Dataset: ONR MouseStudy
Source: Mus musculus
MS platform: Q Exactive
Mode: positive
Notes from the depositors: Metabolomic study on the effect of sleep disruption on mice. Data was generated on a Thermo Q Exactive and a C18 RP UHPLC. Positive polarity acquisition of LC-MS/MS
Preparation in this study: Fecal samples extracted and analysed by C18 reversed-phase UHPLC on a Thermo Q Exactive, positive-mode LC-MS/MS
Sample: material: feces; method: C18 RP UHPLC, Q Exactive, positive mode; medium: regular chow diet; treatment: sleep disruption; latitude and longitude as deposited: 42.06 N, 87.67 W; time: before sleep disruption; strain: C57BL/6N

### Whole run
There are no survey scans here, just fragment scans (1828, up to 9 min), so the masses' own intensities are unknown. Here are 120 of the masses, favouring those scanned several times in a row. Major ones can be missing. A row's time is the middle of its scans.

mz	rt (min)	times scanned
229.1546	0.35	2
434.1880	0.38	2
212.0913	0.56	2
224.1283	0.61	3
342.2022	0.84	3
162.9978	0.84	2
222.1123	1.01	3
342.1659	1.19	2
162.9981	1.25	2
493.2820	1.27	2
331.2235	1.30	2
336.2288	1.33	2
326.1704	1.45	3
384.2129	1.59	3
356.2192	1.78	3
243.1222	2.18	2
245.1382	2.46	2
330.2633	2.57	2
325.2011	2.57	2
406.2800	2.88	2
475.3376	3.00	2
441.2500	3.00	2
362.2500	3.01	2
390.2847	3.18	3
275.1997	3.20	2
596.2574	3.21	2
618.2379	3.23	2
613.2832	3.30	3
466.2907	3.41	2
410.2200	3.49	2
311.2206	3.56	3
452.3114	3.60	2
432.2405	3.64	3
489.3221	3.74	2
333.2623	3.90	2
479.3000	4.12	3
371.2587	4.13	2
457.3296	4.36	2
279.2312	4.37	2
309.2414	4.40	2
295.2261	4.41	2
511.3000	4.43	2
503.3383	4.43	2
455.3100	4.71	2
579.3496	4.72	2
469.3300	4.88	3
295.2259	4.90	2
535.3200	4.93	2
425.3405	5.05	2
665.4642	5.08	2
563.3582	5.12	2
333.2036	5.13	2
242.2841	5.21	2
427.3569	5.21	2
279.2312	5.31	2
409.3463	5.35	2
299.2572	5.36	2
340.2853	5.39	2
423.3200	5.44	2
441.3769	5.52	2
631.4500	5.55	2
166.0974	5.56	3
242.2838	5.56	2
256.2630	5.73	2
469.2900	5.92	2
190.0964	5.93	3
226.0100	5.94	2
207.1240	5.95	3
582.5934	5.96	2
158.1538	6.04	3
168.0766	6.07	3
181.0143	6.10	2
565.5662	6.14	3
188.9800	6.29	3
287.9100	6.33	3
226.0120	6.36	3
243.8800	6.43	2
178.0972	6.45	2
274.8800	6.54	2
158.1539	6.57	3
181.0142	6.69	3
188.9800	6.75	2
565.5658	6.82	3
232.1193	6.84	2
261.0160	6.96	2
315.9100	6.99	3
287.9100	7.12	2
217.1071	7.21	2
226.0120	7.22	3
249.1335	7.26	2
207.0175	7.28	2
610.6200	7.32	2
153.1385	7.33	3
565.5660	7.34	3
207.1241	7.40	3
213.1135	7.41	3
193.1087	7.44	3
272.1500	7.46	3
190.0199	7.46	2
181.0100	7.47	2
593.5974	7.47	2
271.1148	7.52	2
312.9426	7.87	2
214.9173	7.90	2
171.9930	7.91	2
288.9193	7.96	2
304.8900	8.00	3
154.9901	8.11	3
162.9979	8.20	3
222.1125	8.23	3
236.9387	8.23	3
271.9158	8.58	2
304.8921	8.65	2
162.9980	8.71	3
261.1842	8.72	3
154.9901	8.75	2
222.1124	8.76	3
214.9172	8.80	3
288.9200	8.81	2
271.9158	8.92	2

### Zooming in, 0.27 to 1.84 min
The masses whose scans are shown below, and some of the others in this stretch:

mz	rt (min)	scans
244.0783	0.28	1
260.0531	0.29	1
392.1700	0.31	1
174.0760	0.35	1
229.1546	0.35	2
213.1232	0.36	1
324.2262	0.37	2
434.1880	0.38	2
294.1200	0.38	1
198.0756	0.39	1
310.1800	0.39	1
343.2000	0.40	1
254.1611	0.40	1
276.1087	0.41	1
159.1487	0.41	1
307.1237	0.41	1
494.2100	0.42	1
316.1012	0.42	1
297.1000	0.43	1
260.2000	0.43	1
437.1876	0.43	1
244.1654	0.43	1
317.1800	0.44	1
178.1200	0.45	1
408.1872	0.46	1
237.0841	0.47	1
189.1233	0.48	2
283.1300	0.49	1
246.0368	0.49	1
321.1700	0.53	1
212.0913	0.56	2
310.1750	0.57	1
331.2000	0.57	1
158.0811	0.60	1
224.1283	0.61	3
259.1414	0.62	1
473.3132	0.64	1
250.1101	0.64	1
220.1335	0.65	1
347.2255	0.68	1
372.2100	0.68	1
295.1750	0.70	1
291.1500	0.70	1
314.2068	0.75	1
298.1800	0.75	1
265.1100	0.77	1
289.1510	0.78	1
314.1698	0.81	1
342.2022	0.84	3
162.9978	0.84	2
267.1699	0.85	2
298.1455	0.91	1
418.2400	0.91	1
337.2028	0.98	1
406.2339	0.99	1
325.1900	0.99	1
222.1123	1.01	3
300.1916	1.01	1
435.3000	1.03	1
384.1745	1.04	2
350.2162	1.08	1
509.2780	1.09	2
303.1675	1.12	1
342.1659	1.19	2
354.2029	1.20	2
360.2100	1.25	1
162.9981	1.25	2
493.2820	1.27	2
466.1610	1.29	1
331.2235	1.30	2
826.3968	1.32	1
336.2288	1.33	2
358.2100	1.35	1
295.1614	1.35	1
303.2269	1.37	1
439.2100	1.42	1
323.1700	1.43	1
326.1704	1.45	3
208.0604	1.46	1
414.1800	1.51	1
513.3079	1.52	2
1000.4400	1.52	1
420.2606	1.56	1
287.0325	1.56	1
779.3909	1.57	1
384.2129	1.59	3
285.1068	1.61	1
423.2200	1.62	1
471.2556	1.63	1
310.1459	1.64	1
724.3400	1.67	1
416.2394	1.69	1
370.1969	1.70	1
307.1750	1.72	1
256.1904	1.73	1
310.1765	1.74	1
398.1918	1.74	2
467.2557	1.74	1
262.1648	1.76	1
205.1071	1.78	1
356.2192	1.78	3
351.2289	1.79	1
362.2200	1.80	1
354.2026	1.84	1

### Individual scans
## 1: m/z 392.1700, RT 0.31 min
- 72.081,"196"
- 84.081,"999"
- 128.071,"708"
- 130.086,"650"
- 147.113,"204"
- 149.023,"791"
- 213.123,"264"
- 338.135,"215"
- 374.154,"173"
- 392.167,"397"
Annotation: Fragments with one fitting formula: 147.113 C6H15N2O2+, 84.081 C5H10N+, 72.081 C4H10N+. Possible markers: 84.081 (lysine or pipecolate immonium).

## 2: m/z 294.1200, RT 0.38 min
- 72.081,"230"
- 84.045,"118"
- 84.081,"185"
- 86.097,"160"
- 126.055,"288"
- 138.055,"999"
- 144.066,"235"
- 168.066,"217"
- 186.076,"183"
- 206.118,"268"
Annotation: [M+H]+ of C11H19NO8; probably N-Acetylmuramic Acid, CC(=O)NC1C(O)OC(CO)C(O)C1OC(C)C(=O)O or a near isomer. Class: Organooxygen compounds.
Structure candidates for C11H19NO8 [M+H]+, most likely first: N-Acetylmuramic Acid, CC(=O)NC1C(O)OC(CO)C(O)C1OC(C)C(=O)O: 0.60; something else: 0.40
Peak assignments: 186.076: C8H12NO4+; 168.066: C8H10NO3+; 144.066: C6H10NO3+; 138.055: C7H8NO2+; 126.055: C6H8NO2+; 86.097: C5H12N+; 84.081: C5H10N+; 84.045: C4H6NO+; 72.081: C4H10N+

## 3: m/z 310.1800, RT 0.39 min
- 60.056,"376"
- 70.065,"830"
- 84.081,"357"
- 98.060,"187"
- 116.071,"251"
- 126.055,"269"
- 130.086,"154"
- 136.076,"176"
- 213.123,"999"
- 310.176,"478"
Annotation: Ion formula probably C20H24NO2+. This spectrum alone may not be enough to confirm it.
Peak assignments: 136.076: C8H10NO+; 130.086: C6H12NO2+; 126.055: C6H8NO2+; 116.071: C5H10NO2+; 98.060: C5H8NO+; 84.081: C5H10N+; 70.065: C4H8N+

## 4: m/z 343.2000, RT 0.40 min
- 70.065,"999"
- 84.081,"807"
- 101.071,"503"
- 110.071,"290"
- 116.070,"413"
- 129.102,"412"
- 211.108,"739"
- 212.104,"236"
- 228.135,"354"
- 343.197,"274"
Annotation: Ion C15H27N4O5+, likely [M+H]+ of C15H26N4O5; structure open.
Peak assignments: 343.197: C15H27N4O5+ precursor; 228.135: C10H18N3O3+; 212.104: C9H14N3O3+; 211.108: C10H15N2O3+; 129.102: C6H13N2O+; 116.070: C5H10NO2+; 110.071: C5H8N3+; 101.071: C4H9N2O+; 84.081: C5H10N+; 70.065: C4H8N+

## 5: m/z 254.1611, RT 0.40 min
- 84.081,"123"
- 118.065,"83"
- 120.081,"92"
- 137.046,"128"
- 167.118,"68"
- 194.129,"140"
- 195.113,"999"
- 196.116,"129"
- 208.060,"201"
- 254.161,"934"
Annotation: [M+H]+ of C11H19N5O2; a weak lead is Verpacamide A, NC(N)=NCCCC1NC(=O)C2CCCN2C1=O or something close to it. Class: Carboxylic acids and derivatives.
Structure candidates for C11H19N5O2 [M+H]+, most likely first: Verpacamide A, NC(N)=NCCCC1NC(=O)C2CCCN2C1=O: 0.42; something else: 0.58
Peak assignments: 254.161: C11H20N5O2+ precursor; 195.113: C10H15N2O2+ (CH5N3 lost); 194.129: C10H16N3O+ (CH4N2O lost); 167.118: C9H15N2O+ (C2H5N3O lost); 137.046: C5H5N4O+; 120.081: C8H10N+; 118.065: C8H8N+; 84.081: C5H10N+

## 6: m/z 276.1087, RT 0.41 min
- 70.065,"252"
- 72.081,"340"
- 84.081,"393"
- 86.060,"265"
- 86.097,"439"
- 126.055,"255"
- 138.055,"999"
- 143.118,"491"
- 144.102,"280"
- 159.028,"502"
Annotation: Appears at about the same time as scan 2, and the two masses fit one molecule, C11H19NO8, as [M+H]+ there and [M+H-H2O]+ here. [M+H-H2O]+ of C11H19NO8; best candidate, uncertain: N-Acetylmuramic Acid, CC(=O)NC1C(O)OC(CO)C(O)C1OC(C)C(=O)O.
Structure candidates, most likely first: N-Acetylmuramic Acid, CC(=O)NC1C(O)OC(CO)C(O)C1OC(C)C(=O)O as [M+H-H2O]+: 0.64; CC(O)=NC1C2OCC(O2)C(O)C1OC(C)C(=O)O as [M+H]+: 0.18; something else: 0.18
Peak assignments: 159.028: C6H7O5+; 144.102: C7H14NO2+; 138.055: C7H8NO2+; 126.055: C6H8NO2+; 86.097: C5H12N+; 86.060: C4H8NO+; 84.081: C5H10N+; 72.081: C4H10N+; 70.065: C4H8N+

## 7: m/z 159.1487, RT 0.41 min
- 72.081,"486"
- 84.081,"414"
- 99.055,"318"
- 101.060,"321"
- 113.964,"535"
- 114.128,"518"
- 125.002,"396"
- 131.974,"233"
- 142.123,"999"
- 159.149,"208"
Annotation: Ion C8H19N2O+, likely [M+H]+ of C8H18N2O; structure open.

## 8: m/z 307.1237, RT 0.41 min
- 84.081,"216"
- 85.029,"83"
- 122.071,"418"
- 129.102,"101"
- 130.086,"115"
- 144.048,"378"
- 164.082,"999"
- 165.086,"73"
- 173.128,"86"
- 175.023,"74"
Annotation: Ion C14H19N4O2S+, likely [M]+ of C14H19N4O2S; structure open.
Structure candidates for C14H19N4O2S [M]+, most likely first: CC(=O)Nc1nc(C)ncc1C[n+]1csc(CCO)c1C (in silico): 0.16; CC(=O)OCCc1sc[n+](Cc2cnc(C)nc2N)c1C: 0.08; CC(=O)Nc1ccc(C[n+]2csc(CCO)c2C)c(N)n1: 0.05; something else: 0.71
Peak assignments: 164.082: C8H10N3O+; 144.048: C6H10NOS+; 130.086: C6H12NO2+; 129.102: C6H13N2O+; 122.071: C6H8N3+; 85.029: C4H5O2+; 84.081: C5H10N+

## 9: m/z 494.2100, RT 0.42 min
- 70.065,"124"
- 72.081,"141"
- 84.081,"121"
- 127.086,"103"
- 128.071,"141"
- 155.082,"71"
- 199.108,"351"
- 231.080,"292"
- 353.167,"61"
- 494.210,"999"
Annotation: Ion formula probably C27H32N3O4S+.
Structure candidates for C27H31N3O4S [M+H]+, most likely first: COc1ccc2cc(C3CCN(CC(O)COc4cccc5[nH]c(C(N)=O)cc45)C(C)C3)sc2c1: 0.39; something else: 0.61
Peak assignments: 494.210: C27H32N3O4S+ precursor; 199.108: C9H15N2O3+; 155.082: C7H11N2O2+; 128.071: C6H10NO2+; 127.086: C6H11N2O+; 84.081: C5H10N+; 72.081: C4H10N+; 70.065: C4H8N+

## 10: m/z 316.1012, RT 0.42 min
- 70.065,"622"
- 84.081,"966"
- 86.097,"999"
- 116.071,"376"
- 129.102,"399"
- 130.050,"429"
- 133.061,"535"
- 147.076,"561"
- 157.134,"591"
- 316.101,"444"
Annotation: Appears at about the same time as scan 2, and together they fit one molecule, C11H19NO8, as [M+H]+ there and [M+Na]+ here. [M+Na]+ of C11H19NO8; best candidate, uncertain: N-Acetylmuramic Acid, CC(=O)NC1C(O)OC(CO)C(O)C1OC(C)C(=O)O. Class: Organooxygen compounds. Another ion of the same compound would help confirm this.
Peak assignments: 316.101: C11H19NNaO8+ precursor; 130.050: C5H8NO3+; 116.071: C5H10NO2+; 86.097: C5H12N+; 84.081: C5H10N+; 70.065: C4H8N+

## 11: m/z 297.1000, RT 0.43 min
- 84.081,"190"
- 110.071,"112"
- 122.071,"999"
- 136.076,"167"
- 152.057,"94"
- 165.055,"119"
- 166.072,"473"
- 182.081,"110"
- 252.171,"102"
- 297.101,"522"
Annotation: Fragments with one fitting formula: 84.081 C5H10N+. Possible markers: 84.081 (lysine or pipecolate immonium).

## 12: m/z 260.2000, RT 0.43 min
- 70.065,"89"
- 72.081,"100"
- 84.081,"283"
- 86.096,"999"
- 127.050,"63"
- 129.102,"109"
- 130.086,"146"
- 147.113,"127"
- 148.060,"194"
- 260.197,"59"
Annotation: Fragments with one fitting formula: 86.096 C5H12N+, 84.081 C5H10N+, 72.081 C4H10N+, 70.065 C4H8N+. Possible markers: 86.096 (leucine or isoleucine immonium), 84.081 (lysine or pipecolate immonium). Formula candidates: C17H26NO+ 0.32.

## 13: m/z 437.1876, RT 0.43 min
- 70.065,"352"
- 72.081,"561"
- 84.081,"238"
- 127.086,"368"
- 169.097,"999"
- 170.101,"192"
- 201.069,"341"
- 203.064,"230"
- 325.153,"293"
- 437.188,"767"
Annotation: Ion formula probably C16H29N4O10+. A better scan would help confirm this.
Peak assignments: 437.188: C16H29N4O10+ precursor; 325.153: C14H21N4O5+; 169.097: C8H13N2O2+; 127.086: C6H11N2O+; 84.081: C5H10N+; 72.081: C4H10N+; 70.065: C4H8N+

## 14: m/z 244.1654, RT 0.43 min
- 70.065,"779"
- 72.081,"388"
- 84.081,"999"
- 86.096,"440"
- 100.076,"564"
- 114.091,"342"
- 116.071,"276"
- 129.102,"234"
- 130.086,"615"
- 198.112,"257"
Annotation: Ion formula probably C11H22N3O3+. Class: Carboxylic acids and derivatives.
Peak assignments: 198.112: C10H16NO3+ (CH6N2 lost); 130.086: C6H12NO2+; 129.102: C6H13N2O+; 116.071: C5H10NO2+; 114.091: C6H12NO+; 100.076: C5H10NO+; 86.096: C5H12N+; 84.081: C5H10N+; 72.081: C4H10N+; 70.065: C4H8N+

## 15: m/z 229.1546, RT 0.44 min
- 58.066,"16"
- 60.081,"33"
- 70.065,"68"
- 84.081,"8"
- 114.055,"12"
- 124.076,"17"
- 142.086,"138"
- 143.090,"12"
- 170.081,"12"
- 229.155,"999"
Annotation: Likely Tmap, CC(C(=O)N1CCCC1C(=O)[O-])[N+](C)(C)C (C11H21N2O3, [M]+). Class: Carboxylic acids and derivatives.
Structure candidates for C11H20N2O3 [M]+, most likely first: Tmap, CC(C(=O)N1CCCC1C(=O)[O-])[N+](C)(C)C: 0.71; something else: 0.29
Peak assignments: 229.155: C11H21N2O3+ precursor; 170.081: C8H12NO3+ (C3H9N lost); 142.086: C7H12NO2+ (C4H9NO lost); 124.076: C7H10NO+; 114.055: C5H8NO2+; 84.081: C5H10N+; 70.065: C4H8N+ pyrrolinium (proline/pyrrolidine immonium); 60.081: C3H10N+ protonated trimethylamine; 58.066: C3H8N+

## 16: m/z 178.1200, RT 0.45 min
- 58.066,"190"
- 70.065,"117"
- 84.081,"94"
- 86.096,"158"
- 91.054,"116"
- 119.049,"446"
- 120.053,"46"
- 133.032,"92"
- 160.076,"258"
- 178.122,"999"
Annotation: Ion C11H16NO+, likely [M+H]+ of C11H15NO; structure open.
Peak assignments: 178.122: C11H16NO+ precursor; 119.049: C8H7O+ (C3H9N lost); 91.054: C7H7+ (C4H9NO lost); 86.096: C5H12N+ (C6H4O lost); 84.081: C5H10N+ (C6H6O lost); 70.065: C4H8N+; 58.066: C3H8N+

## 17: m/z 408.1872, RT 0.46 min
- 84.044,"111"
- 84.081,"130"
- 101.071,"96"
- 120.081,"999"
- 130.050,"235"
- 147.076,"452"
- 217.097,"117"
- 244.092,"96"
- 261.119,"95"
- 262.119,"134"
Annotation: [M+H]+ of C18H25N5O6; probably Phe-Asn-Gln, NC(=O)CCC(NC(=O)C(CC(N)=O)NC(=O)C(N)Cc1ccccc1)C(=O)O or a near isomer. Class: Polypeptides.
Peak assignments: 262.119: C13H16N3O3+; 261.119: C9H17N4O5+; 244.092: C9H14N3O5+; 217.097: C12H13N2O2+; 147.076: C5H11N2O3+; 130.050: C5H8NO3+; 120.081: C8H10N+; 101.071: C4H9N2O+; 84.081: C5H10N+; 84.044: C4H6NO+

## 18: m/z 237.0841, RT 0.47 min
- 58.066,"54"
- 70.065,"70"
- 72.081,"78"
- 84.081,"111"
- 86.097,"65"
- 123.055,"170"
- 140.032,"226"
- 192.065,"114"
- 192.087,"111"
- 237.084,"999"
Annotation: Ion formula probably C9H14N2NaO4+.
Peak assignments: 237.084: C9H14N2NaO4+ precursor; 140.032: C4H7NNaO3+ (C5H7NO lost); 123.055: C6H7N2O+; 86.097: C5H12N+; 84.081: C5H10N+; 72.081: C4H10N+; 70.065: C4H8N+; 58.066: C3H8N+

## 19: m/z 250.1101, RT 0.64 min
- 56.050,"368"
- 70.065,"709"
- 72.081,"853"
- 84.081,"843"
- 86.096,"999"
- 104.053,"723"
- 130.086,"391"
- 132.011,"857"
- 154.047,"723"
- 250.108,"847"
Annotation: Losses from the precursor: C6H10O4 to 104.053. Formula candidates: C10H20NO4S+ 0.82. The first would be C10H19NO4S as [M+H]+. If C10H20NO4S+: fragments: 132.011 C4H6NO2S+, 130.086 C6H12NO2+, 104.053 C4H10NS+, 86.096 C5H12N+, 84.081 C5H10N+, 72.081 C4H10N+, 70.065 C4H8N+, 56.050 C3H6N+.

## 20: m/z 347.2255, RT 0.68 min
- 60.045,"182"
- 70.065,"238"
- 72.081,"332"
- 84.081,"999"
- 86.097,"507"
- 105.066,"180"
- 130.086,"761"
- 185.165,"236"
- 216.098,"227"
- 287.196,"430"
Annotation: Fragments with one fitting formula: 105.066 C3H9N2O2+, 86.097 C5H12N+, 84.081 C5H10N+, 72.081 C4H10N+, 70.065 C4H8N+, 60.045 C2H6NO+. Possible markers: 86.097 (leucine or isoleucine immonium), 84.081 (lysine or pipecolate immonium), 70.065 (proline immonium).

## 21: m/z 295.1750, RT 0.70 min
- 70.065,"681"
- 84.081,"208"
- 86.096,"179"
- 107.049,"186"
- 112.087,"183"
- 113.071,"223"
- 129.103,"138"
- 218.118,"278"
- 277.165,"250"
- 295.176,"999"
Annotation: Losses from the precursor: H2O to 277.165. Formula candidates: C14H23N4O3+ 0.74. The first would be C14H22N4O3 as [M+H]+. If C14H23N4O3+: fragment formulas: 277.165 C14H21N4O2+, 218.118 C13H16NO2+, 129.103 C6H13N2O+, 113.071 C5H9N2O+, 112.087 C5H10N3+, 107.049 C7H7O+, 86.096 C5H12N+, 84.081 C5H10N+, 70.065 C4H8N+.

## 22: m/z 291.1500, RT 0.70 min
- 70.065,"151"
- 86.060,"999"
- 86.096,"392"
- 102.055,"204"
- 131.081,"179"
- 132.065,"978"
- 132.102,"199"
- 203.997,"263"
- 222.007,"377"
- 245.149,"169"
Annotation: Fragments with one fitting formula: 132.065 C5H10NO3+, 131.081 C5H11N2O2+, 102.055 C4H8NO2+, 86.096 C5H12N+, 86.060 C4H8NO+, 70.065 C4H8N+. Possible markers: 86.096 (leucine or isoleucine immonium), 70.065 (proline immonium).

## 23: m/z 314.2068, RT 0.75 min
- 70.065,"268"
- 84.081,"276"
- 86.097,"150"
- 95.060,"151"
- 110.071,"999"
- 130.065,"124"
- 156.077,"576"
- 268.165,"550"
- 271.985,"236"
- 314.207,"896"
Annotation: Ion C15H28N3O4+, likely [M+H]+ of C15H27N3O4; structure open. A better scan would help confirm this.
Peak assignments: 314.207: C15H28N3O4+ precursor; 268.165: C13H22N3O3+ (C2H6O lost); 156.077: C6H10N3O2+; 130.065: C9H8N+; 110.071: C5H8N3+; 95.060: C5H7N2+; 86.097: C5H12N+; 84.081: C5H10N+; 70.065: C4H8N+

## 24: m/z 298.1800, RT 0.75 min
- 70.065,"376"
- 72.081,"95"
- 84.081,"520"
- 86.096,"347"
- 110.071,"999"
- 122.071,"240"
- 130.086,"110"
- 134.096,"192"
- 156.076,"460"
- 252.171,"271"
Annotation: Fragments with one fitting formula: 134.096 C9H12N+, 86.096 C5H12N+, 84.081 C5H10N+, 72.081 C4H10N+, 70.065 C4H8N+. Possible markers: 86.096 (leucine or isoleucine immonium), 84.081 (lysine or pipecolate immonium), 70.065 (proline immonium). Formula candidates: C11H28N3O4S+ 0.23.

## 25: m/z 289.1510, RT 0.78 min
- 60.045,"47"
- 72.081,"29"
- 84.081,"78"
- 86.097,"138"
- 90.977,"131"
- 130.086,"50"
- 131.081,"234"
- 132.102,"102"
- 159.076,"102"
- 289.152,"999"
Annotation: Ion formula probably C14H22N2NaO3+. Another ion of the same compound would help confirm this.
Peak assignments: 289.152: C14H22N2NaO3+ precursor; 159.076: C6H11N2O3+; 132.102: C6H14NO2+; 131.081: C5H11N2O2+; 130.086: C6H12NO2+; 86.097: C5H12N+; 84.081: C5H10N+; 72.081: C4H10N+; 60.045: C2H6NO+

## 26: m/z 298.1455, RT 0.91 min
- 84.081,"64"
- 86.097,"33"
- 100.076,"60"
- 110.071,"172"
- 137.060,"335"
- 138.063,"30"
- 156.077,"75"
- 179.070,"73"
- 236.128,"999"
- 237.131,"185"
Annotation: Fragments with one fitting formula: 84.081 C5H10N+. Formula candidates: C15H24NO3S+ 0.19.

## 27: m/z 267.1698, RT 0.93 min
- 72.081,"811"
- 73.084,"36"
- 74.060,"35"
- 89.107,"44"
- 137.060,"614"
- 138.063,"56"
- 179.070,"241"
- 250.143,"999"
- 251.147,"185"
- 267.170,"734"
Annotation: Likely COc1cc(CCC(=O)NCCCCN)ccc1O (C14H22N2O3, [M+H]+). Class: Phenols.
Structure candidates for C14H22N2O3 [M+H]+, most likely first: COc1cc(CCC(=O)NCCCCN)ccc1O: 0.76; something else: 0.24
Peak assignments: 267.170: C14H23N2O3+ precursor; 250.143: C14H20NO3+ (NH3 lost); 179.070: C10H11O3+ (C4H12N2 lost); 137.060: C8H9O2+; 89.107: C4H13N2+; 72.081: C4H10N+

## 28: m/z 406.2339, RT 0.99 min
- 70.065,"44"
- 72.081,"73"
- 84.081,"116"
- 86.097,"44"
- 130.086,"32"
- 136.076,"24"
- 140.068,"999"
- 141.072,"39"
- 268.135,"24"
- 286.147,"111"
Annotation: Fragments with one fitting formula: 84.081 C5H10N+, 72.081 C4H10N+.

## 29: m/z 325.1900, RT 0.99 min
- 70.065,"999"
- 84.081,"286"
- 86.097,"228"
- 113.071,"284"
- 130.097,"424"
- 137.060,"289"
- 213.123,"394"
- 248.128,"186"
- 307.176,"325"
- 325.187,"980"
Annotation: Fragments with one fitting formula: 113.071 C5H9N2O+, 86.097 C5H12N+, 84.081 C5H10N+, 70.065 C4H8N+. Possible markers: 86.097 (leucine or isoleucine immonium), 84.081 (lysine or pipecolate immonium), 70.065 (proline immonium).

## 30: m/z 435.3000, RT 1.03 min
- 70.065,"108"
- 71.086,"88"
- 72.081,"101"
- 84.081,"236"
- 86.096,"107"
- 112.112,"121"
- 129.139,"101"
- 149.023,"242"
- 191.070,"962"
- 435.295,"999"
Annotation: Fragments with one fitting formula: 129.139 C7H17N2+, 112.112 C7H14N+, 86.096 C5H12N+, 84.081 C5H10N+, 72.081 C4H10N+, 71.086 C5H11+, 70.065 C4H8N+. Possible markers: 84.081 (lysine or pipecolate immonium).

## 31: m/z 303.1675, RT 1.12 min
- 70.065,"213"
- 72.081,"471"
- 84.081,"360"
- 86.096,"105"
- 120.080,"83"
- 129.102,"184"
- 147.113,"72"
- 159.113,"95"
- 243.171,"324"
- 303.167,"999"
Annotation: Ion C15H24N2NaO3+, likely [M+Na]+ of C15H24N2O3; structure open. Another ion of the same compound would help confirm this.
Peak assignments: 303.167: C15H24N2NaO3+ precursor; 159.113: C7H15N2O2+; 147.113: C6H15N2O2+; 129.102: C6H13N2O+; 120.080: C8H10N+; 86.096: C5H12N+; 84.081: C5H10N+; 72.081: C4H10N+; 70.065: C4H8N+

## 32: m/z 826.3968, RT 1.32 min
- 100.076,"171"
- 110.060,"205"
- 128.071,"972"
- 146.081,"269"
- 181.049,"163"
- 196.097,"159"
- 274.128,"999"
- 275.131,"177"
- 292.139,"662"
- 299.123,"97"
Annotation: Fragments with one fitting formula: 146.081 C6H12NO3+.

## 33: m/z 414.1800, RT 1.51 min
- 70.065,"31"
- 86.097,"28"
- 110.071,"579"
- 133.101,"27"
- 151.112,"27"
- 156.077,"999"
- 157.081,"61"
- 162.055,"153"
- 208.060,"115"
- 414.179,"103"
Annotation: No confident match or formula.

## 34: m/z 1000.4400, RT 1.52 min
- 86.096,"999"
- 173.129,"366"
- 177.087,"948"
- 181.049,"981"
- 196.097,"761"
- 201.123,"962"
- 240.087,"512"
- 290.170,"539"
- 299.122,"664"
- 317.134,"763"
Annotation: Fragments with one fitting formula: 86.096 C5H12N+. Possible markers: 86.096 (leucine or isoleucine immonium).

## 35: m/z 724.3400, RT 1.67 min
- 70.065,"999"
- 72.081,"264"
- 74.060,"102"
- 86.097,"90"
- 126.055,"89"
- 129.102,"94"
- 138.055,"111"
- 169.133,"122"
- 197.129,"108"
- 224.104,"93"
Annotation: Fragments with one fitting formula: 86.097 C5H12N+, 74.060 C3H8NO+, 72.081 C4H10N+, 70.065 C4H8N+. Possible markers: 70.065 (proline immonium).

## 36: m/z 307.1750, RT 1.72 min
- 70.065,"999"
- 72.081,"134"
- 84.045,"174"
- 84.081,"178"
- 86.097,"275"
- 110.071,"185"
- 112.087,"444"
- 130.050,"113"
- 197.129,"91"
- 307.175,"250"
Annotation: Fragments with one fitting formula: 130.050 C5H8NO3+, 86.097 C5H12N+, 84.081 C5H10N+, 84.045 C4H6NO+, 72.081 C4H10N+, 70.065 C4H8N+. Possible markers: 86.097 (leucine or isoleucine immonium), 84.081 (lysine or pipecolate immonium), 84.045 (glutamate or glutamine fragment).

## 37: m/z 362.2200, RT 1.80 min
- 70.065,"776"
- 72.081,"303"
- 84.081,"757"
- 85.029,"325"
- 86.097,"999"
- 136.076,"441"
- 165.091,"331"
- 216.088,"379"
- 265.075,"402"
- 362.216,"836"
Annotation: Fragments with one fitting formula: 86.097 C5H12N+, 85.029 C4H5O2+, 84.081 C5H10N+, 72.081 C4H10N+, 70.065 C4H8N+. Possible markers: 86.097 (leucine or isoleucine immonium), 84.081 (lysine or pipecolate immonium), 70.065 (proline immonium).

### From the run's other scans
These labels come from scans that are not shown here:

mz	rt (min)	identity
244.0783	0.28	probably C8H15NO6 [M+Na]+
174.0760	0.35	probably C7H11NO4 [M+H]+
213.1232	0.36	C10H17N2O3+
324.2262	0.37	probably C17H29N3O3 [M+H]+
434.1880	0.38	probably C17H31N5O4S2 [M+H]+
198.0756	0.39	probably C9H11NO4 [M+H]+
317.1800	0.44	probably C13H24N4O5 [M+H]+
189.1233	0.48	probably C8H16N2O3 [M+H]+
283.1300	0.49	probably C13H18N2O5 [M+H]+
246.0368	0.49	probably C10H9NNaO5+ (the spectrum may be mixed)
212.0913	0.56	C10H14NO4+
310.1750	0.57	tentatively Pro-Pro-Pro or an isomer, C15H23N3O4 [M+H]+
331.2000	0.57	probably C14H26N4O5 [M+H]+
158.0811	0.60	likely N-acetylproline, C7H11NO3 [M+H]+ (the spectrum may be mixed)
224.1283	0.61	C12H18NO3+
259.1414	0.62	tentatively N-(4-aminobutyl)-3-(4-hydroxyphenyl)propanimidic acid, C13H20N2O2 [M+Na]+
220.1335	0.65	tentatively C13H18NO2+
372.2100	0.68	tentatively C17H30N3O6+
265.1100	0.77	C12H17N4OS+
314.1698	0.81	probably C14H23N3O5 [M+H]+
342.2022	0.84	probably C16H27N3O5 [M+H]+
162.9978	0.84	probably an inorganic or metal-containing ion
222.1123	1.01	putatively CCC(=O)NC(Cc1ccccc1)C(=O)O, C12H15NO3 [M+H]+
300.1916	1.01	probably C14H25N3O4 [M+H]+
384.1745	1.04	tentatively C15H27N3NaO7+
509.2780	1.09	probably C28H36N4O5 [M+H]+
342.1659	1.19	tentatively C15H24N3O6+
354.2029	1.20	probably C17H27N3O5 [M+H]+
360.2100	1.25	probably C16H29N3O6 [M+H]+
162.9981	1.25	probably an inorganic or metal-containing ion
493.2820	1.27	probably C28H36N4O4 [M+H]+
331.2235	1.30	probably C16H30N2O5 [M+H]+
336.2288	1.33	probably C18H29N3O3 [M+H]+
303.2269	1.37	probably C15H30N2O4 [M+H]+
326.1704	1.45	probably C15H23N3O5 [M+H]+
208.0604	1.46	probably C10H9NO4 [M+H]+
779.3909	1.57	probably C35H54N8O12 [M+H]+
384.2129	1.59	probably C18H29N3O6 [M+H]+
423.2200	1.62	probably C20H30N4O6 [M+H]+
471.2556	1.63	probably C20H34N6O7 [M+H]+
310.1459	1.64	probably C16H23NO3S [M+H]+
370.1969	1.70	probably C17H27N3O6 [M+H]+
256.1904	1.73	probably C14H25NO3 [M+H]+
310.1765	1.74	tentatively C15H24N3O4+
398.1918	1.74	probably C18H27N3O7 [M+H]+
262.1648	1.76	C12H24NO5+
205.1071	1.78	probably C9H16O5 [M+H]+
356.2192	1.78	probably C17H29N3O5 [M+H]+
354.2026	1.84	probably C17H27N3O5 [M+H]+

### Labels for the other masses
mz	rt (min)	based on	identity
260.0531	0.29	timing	probably [M+K]+ of the molecule that gives 244.0783 (C8H15NO6)
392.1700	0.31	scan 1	no label
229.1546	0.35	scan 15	likely Tmap, C11H21N2O3 [M]+
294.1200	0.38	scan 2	likely N-Acetylmuramic Acid or an isomer, C11H19NO8 [M+H]+
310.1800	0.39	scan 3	tentatively C20H24NO2+
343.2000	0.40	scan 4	probably C15H26N4O5 [M+H]+
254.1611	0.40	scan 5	tentatively Verpacamide A or an isomer, C11H19N5O2 [M+H]+
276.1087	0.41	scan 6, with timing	probably [M+H-H2O]+ of the molecule that gives 294.1200 (likely N-Acetylmuramic Acid or an isomer)
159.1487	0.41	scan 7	probably C8H18N2O [M+H]+
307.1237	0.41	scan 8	probably C14H19N4O2S [M]+
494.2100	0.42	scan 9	tentatively C27H32N3O4S+
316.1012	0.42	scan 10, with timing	probably [M+Na]+ of the molecule that gives 294.1200 (likely N-Acetylmuramic Acid or an isomer)
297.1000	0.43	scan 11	no label
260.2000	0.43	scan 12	no label
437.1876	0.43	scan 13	tentatively C16H29N4O10+
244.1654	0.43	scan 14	tentatively C11H22N3O3+
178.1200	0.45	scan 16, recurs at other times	probably C11H15NO [M+H]+ (perhaps background, or a peak's tail)
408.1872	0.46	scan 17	likely Phe-Asn-Gln or an isomer, C18H25N5O6 [M+H]+
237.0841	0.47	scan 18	tentatively C9H14N2NaO4+
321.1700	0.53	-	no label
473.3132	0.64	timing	probably [2M+H]+ of the molecule that gives 259.1414 (C13H20N2O2)
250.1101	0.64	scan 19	no label
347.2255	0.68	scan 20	no label
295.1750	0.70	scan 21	no label
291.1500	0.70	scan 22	no label
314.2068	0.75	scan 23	probably C15H27N3O4 [M+H]+
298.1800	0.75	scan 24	no label
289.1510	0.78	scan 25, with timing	probably [M+Na]+ of the molecule that gives 267.1699 (likely COc1cc(CCC(=O)NCCCCN)ccc1O)
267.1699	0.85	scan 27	likely COc1cc(CCC(=O)NCCCCN)ccc1O, C14H22N2O3 [M+H]+
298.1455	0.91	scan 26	no label
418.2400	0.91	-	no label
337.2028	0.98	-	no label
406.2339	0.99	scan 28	no label
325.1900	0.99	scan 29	no label
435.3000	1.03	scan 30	no label
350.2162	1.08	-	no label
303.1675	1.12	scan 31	probably C15H24N2O3 [M+Na]+
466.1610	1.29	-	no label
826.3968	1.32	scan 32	no label
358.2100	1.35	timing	probably [M+Na]+ of the molecule that gives 336.2288 (C18H29N3O3)
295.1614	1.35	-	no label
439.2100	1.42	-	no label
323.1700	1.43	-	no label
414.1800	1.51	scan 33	no label
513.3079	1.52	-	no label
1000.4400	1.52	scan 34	no label
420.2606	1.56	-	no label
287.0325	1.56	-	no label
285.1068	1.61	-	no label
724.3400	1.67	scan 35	no label
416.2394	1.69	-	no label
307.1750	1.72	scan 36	no label
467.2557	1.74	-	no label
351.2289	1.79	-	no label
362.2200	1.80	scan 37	no label

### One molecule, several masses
- At 0.28 min, 2 masses probably come from one molecule, C8H15NO6: 244.0783 [M+Na]+ and 260.0531 [M+K]+.
- At 0.38 min, 3 masses probably come from one molecule, likely N-Acetylmuramic Acid or an isomer (C11H19NO8): 294.1200 [M+H]+, 316.1012 [M+Na]+ and 276.1087 [M+H-H2O]+.
- At 0.62 min, 2 masses probably come from one molecule, tentatively N-(4-aminobutyl)-3-(4-hydroxyphenyl)propanimidic acid (C13H20N2O2): 259.1414 [M+Na]+ and 473.3132 [2M+H]+.
- At 0.85 min, 2 masses probably come from one molecule, likely COc1cc(CCC(=O)NCCCCN)ccc1O (C14H22N2O3): 267.1699 [M+H]+ and 289.1510 [M+Na]+.
- At 1.33 min, 2 masses probably come from one molecule, C18H29N3O3: 336.2288 [M+H]+ and 358.2100 [M+Na]+.